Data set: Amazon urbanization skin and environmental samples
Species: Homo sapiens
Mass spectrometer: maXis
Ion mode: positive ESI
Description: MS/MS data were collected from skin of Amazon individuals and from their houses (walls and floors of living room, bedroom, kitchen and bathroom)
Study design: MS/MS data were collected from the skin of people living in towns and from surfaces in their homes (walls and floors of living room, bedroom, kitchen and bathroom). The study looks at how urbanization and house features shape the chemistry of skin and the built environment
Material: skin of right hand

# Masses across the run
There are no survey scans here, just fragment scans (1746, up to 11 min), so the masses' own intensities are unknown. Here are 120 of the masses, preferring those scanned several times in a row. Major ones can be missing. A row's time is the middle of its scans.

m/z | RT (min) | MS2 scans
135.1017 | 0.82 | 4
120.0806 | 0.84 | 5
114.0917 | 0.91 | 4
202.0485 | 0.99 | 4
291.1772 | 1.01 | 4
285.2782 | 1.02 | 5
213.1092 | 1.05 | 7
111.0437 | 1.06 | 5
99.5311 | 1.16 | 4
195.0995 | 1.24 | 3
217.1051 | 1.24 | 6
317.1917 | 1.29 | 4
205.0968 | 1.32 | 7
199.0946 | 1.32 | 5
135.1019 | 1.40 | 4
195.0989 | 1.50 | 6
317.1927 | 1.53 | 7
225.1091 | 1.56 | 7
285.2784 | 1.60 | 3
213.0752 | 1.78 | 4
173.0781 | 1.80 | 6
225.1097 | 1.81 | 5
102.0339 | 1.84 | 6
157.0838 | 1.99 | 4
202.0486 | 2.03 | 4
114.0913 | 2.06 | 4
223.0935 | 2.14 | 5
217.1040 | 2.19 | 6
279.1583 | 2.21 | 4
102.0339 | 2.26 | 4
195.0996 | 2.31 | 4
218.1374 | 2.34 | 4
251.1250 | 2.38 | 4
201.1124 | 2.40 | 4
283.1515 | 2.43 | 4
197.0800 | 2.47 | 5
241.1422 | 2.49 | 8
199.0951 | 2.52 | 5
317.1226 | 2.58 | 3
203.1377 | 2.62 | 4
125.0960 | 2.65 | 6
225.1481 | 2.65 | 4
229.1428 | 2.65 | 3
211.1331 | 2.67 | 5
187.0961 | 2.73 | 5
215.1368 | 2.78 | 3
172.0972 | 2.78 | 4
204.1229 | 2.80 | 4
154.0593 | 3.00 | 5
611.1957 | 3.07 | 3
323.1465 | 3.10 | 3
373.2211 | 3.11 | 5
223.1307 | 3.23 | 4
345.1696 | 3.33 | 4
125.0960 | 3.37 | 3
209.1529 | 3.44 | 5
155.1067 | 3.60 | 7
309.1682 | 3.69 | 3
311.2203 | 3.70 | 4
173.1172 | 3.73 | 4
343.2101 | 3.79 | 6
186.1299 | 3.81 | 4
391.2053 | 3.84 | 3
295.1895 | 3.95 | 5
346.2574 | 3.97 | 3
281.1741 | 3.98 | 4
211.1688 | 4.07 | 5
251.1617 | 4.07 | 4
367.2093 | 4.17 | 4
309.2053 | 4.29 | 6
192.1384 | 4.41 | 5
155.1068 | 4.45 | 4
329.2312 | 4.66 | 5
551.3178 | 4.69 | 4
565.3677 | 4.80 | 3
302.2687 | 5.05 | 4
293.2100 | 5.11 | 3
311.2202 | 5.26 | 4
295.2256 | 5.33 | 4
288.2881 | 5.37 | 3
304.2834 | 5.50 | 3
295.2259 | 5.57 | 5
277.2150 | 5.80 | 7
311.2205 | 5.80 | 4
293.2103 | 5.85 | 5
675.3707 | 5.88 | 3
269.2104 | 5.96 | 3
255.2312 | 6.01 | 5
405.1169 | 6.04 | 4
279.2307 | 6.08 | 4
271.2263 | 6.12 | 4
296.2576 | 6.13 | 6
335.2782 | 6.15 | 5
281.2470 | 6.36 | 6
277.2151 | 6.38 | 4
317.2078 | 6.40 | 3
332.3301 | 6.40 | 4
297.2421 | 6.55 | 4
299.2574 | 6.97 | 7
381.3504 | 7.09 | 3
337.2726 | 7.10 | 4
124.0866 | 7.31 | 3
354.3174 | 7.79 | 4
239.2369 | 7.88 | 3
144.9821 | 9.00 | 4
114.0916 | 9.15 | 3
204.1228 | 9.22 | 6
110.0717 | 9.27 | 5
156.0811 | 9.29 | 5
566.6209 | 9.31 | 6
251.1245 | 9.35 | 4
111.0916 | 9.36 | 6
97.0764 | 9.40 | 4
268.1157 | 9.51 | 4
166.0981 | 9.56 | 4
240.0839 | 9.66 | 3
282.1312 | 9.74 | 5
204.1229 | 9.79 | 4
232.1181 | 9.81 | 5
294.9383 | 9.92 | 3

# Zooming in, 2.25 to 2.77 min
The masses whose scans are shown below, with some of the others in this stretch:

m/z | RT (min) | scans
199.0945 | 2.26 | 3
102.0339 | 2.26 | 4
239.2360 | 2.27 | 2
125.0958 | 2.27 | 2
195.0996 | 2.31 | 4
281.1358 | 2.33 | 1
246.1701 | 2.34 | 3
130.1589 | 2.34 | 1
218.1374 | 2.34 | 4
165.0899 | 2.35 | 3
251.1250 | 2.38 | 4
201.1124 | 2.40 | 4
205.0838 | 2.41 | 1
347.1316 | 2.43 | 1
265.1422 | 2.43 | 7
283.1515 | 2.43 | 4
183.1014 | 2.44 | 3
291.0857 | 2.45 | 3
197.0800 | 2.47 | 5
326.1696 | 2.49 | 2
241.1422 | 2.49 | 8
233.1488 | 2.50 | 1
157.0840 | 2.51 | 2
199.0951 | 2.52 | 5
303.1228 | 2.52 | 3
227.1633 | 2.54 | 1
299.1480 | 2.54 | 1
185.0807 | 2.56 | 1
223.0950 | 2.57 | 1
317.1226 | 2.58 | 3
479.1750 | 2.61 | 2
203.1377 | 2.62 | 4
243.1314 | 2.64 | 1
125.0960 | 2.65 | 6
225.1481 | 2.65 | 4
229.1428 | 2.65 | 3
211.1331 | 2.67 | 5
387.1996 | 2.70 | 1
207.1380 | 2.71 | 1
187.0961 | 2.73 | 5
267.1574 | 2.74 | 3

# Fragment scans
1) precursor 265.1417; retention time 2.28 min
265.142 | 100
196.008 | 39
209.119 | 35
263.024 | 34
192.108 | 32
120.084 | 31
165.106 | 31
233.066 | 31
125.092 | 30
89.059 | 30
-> Best ion formula, uncertain: C13H22NaO4+. This ion alone may not settle the call. Some main peaks are unassigned, so the spectrum may be mixed.

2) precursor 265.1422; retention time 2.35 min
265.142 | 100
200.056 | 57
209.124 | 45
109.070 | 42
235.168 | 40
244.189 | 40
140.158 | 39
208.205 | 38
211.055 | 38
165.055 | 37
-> Best ion formula, uncertain: C15H21O4+. A better scan would help confirm this. Some main peaks are unassigned, so the spectrum may be mixed.

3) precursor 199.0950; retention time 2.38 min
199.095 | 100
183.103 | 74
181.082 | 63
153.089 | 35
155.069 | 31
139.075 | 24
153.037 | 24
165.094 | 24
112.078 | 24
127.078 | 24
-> Precursor loses CH2O2 to 153.089, C2H4O2 to 139.075. Formula: undetermined. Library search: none.

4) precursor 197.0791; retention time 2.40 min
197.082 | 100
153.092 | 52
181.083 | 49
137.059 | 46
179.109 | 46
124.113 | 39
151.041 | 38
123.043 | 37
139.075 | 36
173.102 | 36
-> Precursor loses C2H4O2 to 137.059. Formula: undetermined. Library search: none.

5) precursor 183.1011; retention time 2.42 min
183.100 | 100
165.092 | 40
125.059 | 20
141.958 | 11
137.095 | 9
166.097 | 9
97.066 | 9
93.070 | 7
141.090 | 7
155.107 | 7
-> Ion C10H15O3+, likely [M+H]+ of C10H14O3; structure open.
Annotated peaks:
m/z 183.100 C10H15O3+ precursor
m/z 165.092 C10H13O2+
m/z 155.107 C9H15O2+
m/z 141.090 C8H13O2+
m/z 125.059 C7H9O2+
m/z 93.070 C7H9+

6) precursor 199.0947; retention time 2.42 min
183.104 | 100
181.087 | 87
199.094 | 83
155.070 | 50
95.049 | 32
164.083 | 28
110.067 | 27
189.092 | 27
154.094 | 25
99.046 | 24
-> Formula: undetermined. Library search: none.

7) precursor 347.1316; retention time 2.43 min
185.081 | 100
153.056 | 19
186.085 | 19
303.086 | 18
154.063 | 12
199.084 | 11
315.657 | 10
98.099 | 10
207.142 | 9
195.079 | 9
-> Ion C15H23O9+, likely [M+H]+ of C15H22O9; structure open. A better scan would help confirm this.
Annotated peaks:
m/z 195.079 C14H11O+
m/z 185.081 C9H13O4+
m/z 154.063 C8H10O3+•

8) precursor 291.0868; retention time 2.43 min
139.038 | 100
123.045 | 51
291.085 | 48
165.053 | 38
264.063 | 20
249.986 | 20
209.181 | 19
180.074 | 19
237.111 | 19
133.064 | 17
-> Ion C15H15O6+, likely [M+H]+ of C15H14O6; structure open. Some main peaks are unassigned, so the spectrum may be mixed.

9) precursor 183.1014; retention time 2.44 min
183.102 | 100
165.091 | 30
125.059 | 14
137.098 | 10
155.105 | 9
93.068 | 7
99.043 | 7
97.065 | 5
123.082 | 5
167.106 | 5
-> Ion C10H15O3+, likely [M+H]+ of C10H14O3; structure open.
Annotated peaks:
m/z 183.102 C10H15O3+ precursor
m/z 165.091 C10H13O2+
m/z 155.105 C9H15O2+
m/z 125.059 C7H9O2+
m/z 123.082 C8H11O+
m/z 99.043 C5H7O2+
m/z 97.065 C6H9O+

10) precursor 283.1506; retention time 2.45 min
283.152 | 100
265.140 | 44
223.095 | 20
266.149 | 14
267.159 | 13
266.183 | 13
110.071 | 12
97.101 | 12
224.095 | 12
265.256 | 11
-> Precursor loses H2O to 265.140. Fragments with one fitting formula: 97.101 C7H13+. Formula candidates: C13H24NaO5+ 0.10. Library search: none.

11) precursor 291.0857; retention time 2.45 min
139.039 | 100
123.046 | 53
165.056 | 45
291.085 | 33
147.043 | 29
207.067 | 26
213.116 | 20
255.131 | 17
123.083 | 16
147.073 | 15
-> Ion formula C15H15O6+; adduct and structure open. Some main peaks are unassigned, so the spectrum may be mixed.

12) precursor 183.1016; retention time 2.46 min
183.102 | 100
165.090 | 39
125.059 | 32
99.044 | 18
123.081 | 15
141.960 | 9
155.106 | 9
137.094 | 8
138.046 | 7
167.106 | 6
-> Ion C10H15O3+, likely [M+H]+ of C10H14O3; structure open.
Annotated peaks:
m/z 183.102 C10H15O3+ precursor
m/z 165.090 C10H13O2+
m/z 155.106 C9H15O2+
m/z 125.059 C7H9O2+
m/z 123.081 C8H11O+
m/z 99.044 C5H7O2+

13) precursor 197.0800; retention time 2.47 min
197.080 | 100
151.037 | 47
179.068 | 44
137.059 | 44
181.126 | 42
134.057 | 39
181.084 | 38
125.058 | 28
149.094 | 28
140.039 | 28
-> Best ion formula, uncertain: C10H13O4+. A better scan would help confirm this. Some main peaks are unassigned, so the spectrum may be mixed.

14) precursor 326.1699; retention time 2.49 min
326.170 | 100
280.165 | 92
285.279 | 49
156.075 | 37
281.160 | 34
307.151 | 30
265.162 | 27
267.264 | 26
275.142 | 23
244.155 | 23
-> Precursor loses CH2O2 to 280.165. Formula: undetermined. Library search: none.

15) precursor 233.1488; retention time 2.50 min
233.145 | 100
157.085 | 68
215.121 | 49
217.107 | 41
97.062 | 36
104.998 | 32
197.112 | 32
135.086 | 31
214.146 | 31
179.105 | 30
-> Formula: undetermined. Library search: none.

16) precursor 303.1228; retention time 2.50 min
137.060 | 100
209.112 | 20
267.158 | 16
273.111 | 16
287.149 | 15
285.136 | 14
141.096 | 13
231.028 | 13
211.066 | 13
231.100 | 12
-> Ion formula C17H19O5+; adduct and structure open. Some main peaks are unassigned, so the spectrum may be mixed.

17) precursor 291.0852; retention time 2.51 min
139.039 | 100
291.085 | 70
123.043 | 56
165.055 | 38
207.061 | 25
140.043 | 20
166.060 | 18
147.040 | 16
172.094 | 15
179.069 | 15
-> Ion formula C15H15O6+; adduct and structure open.

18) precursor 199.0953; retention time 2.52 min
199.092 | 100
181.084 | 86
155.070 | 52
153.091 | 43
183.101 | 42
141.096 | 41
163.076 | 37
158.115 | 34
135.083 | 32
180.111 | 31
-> Precursor loses H2O to 181.084. Formula: undetermined. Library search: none.

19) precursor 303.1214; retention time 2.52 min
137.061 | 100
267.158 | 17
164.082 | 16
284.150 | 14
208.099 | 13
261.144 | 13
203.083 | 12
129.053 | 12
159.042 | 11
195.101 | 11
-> Ion formula C17H19O5+; adduct and structure open. A better scan would help confirm this. Some main peaks are unassigned, so the spectrum may be mixed.

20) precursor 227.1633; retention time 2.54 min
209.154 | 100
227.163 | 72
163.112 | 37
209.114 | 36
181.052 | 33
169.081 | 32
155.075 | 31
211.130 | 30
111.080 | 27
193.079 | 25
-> Best ion formula, uncertain: C13H23O3+. Some main peaks are unassigned, so the spectrum may be mixed.

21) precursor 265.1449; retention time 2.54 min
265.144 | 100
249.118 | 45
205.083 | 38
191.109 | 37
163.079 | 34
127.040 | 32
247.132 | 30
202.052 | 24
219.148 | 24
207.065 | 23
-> Best ion formula, uncertain: C15H21O4+. A better scan would help confirm this. Some main peaks are unassigned, so the spectrum may be mixed.

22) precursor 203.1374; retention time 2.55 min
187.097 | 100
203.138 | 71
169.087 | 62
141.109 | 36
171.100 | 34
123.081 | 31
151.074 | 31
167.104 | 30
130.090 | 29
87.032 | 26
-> Formula: undetermined. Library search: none.

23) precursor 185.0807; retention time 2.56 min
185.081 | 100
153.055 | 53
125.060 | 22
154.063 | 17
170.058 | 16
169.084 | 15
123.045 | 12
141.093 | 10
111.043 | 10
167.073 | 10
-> Ion formula C9H13O4+; adduct and structure open. May be an in-source fragment.

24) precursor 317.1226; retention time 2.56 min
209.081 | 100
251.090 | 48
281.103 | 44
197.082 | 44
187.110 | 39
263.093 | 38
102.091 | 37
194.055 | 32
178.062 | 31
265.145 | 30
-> Best ion formula, uncertain: C14H21O8+. May be an in-source fragment.

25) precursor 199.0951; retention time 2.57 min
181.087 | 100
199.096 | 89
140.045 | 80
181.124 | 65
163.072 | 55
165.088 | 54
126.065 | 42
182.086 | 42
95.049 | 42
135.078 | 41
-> Best ion formula, uncertain: C10H15O4+. This spectrum alone may not be enough to confirm it. Some main peaks are unassigned, so the spectrum may be mixed.

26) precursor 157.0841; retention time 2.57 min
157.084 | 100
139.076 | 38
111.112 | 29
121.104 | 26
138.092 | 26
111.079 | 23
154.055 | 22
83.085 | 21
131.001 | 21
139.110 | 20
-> Best ion formula, uncertain: C6H14NaO3+.

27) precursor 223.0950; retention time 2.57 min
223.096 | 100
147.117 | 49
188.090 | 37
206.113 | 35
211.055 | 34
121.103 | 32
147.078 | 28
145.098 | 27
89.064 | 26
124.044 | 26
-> Best ion formula, uncertain: C10H16NaO4+. This ion alone may not settle the call. Some main peaks are unassigned, so the spectrum may be mixed.

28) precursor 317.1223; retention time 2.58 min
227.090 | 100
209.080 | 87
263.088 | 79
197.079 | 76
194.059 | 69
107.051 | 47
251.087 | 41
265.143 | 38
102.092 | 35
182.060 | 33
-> Formula: undetermined. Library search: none.

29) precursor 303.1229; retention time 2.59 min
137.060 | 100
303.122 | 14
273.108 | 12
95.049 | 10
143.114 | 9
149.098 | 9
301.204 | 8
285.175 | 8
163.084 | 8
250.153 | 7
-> Best ion formula, uncertain: C17H19O5+.
Annotated peaks:
m/z 303.122 C17H19O5+ precursor
m/z 137.060 C8H9O2+
m/z 95.049 C6H7O+

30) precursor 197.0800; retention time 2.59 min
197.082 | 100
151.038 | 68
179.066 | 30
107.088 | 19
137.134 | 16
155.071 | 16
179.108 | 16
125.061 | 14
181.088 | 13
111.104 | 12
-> Best ion formula, uncertain: C10H13O4+.

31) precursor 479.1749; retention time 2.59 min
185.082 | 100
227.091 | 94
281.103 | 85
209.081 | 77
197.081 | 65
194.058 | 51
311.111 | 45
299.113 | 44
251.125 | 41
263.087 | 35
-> [M+H]+ of C20H30O13; probably Kelampayoside A, COc1cc(OC2OC(COC3OCC(O)(CO)C3O)C(O)C(O)C2O)cc(OC)c1OC or a near isomer. Class: Organooxygen compounds.
Ranked candidates for C20H30O13 [M+H]+:
Kelampayoside A, COc1cc(OC2OC(COC3OCC(O)(CO)C3O)C(O)C(O)C2O)cc(OC)c1OC: 23%
COc1cc(OC2OC(COC3OCC(O)C(O)C3O)C(O)C(O)C2O)cc(OC)c1OC: 3%
something else: 74%
Annotated peaks:
m/z 311.111 C15H19O7+
m/z 299.113 C14H19O7+
m/z 281.103 C14H17O6+
m/z 227.091 C11H15O5+
m/z 209.081 C11H13O4+
m/z 197.081 C10H13O4+
m/z 194.058 C10H10O4+•
m/z 185.082 C9H13O4+

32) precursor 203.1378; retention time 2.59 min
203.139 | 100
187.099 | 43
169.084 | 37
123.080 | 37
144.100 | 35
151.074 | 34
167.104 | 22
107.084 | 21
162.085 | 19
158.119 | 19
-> Best ion formula, uncertain: C9H19N2O3+. This spectrum alone may not be enough to confirm it. Some main peaks are unassigned, so the spectrum may be mixed.

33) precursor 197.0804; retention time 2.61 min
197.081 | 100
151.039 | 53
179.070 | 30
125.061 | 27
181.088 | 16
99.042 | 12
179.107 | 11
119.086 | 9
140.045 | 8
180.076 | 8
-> Best ion formula, uncertain: C10H13O4+. A better scan would help confirm this.

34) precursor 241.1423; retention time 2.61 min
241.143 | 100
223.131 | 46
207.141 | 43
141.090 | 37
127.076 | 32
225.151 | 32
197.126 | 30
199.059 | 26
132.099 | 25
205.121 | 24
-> Best ion formula, uncertain: C13H21O4+. This spectrum alone may not be enough to confirm it. Some main peaks are unassigned, so the spectrum may be mixed.

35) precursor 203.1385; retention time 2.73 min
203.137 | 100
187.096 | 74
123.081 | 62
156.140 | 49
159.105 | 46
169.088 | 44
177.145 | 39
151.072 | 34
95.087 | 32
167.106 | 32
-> Fragments with one fitting formula: 95.087 C7H11+. Formula: undetermined. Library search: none.

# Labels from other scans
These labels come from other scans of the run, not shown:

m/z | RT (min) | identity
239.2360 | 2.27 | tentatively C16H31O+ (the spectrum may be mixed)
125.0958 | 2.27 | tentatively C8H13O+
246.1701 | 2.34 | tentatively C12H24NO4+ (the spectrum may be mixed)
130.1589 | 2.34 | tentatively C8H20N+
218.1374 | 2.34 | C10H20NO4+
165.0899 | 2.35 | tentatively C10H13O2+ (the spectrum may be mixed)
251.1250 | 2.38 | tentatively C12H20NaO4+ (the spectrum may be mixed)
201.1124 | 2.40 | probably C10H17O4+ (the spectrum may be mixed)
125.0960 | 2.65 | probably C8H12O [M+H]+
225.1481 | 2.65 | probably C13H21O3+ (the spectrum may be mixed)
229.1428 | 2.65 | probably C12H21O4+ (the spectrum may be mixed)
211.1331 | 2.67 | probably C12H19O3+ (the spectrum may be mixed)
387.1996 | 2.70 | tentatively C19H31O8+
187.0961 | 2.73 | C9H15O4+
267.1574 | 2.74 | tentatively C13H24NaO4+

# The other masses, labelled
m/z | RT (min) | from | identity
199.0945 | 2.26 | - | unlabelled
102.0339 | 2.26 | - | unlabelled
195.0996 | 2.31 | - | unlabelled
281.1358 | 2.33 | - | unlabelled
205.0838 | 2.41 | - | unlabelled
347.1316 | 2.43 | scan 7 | probably C15H22O9 [M+H]+
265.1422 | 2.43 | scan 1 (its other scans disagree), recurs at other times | tentatively C13H22NaO4+ (the spectrum may be mixed) (perhaps background, or a peak's tail)
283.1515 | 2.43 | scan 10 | unlabelled
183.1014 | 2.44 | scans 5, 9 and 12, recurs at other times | probably C10H14O3 [M+H]+ (perhaps background, or a peak's tail)
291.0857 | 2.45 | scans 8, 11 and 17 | probably C15H14O6 [M+H]+ (the spectrum may be mixed)
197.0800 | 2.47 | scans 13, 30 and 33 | tentatively C10H13O4+ (the spectrum may be mixed)
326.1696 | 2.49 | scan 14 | unlabelled
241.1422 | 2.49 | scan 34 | tentatively C13H21O4+ (the spectrum may be mixed)
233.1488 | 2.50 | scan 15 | unlabelled
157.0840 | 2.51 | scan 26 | tentatively C6H14NaO3+
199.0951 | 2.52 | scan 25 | tentatively C10H15O4+ (the spectrum may be mixed)
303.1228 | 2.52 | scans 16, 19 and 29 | probably C17H19O5+ (the spectrum may be mixed)
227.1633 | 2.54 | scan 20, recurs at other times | tentatively C13H23O3+ (the spectrum may be mixed) (perhaps background, or a peak's tail)
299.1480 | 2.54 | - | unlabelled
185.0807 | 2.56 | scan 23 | probably C9H13O4+
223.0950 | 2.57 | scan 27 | tentatively C10H16NaO4+ (the spectrum may be mixed)
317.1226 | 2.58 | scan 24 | tentatively C14H21O8+
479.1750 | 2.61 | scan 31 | likely Kelampayoside A or an isomer, C20H30O13 [M+H]+
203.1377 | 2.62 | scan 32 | tentatively C9H19N2O3+ (the spectrum may be mixed)
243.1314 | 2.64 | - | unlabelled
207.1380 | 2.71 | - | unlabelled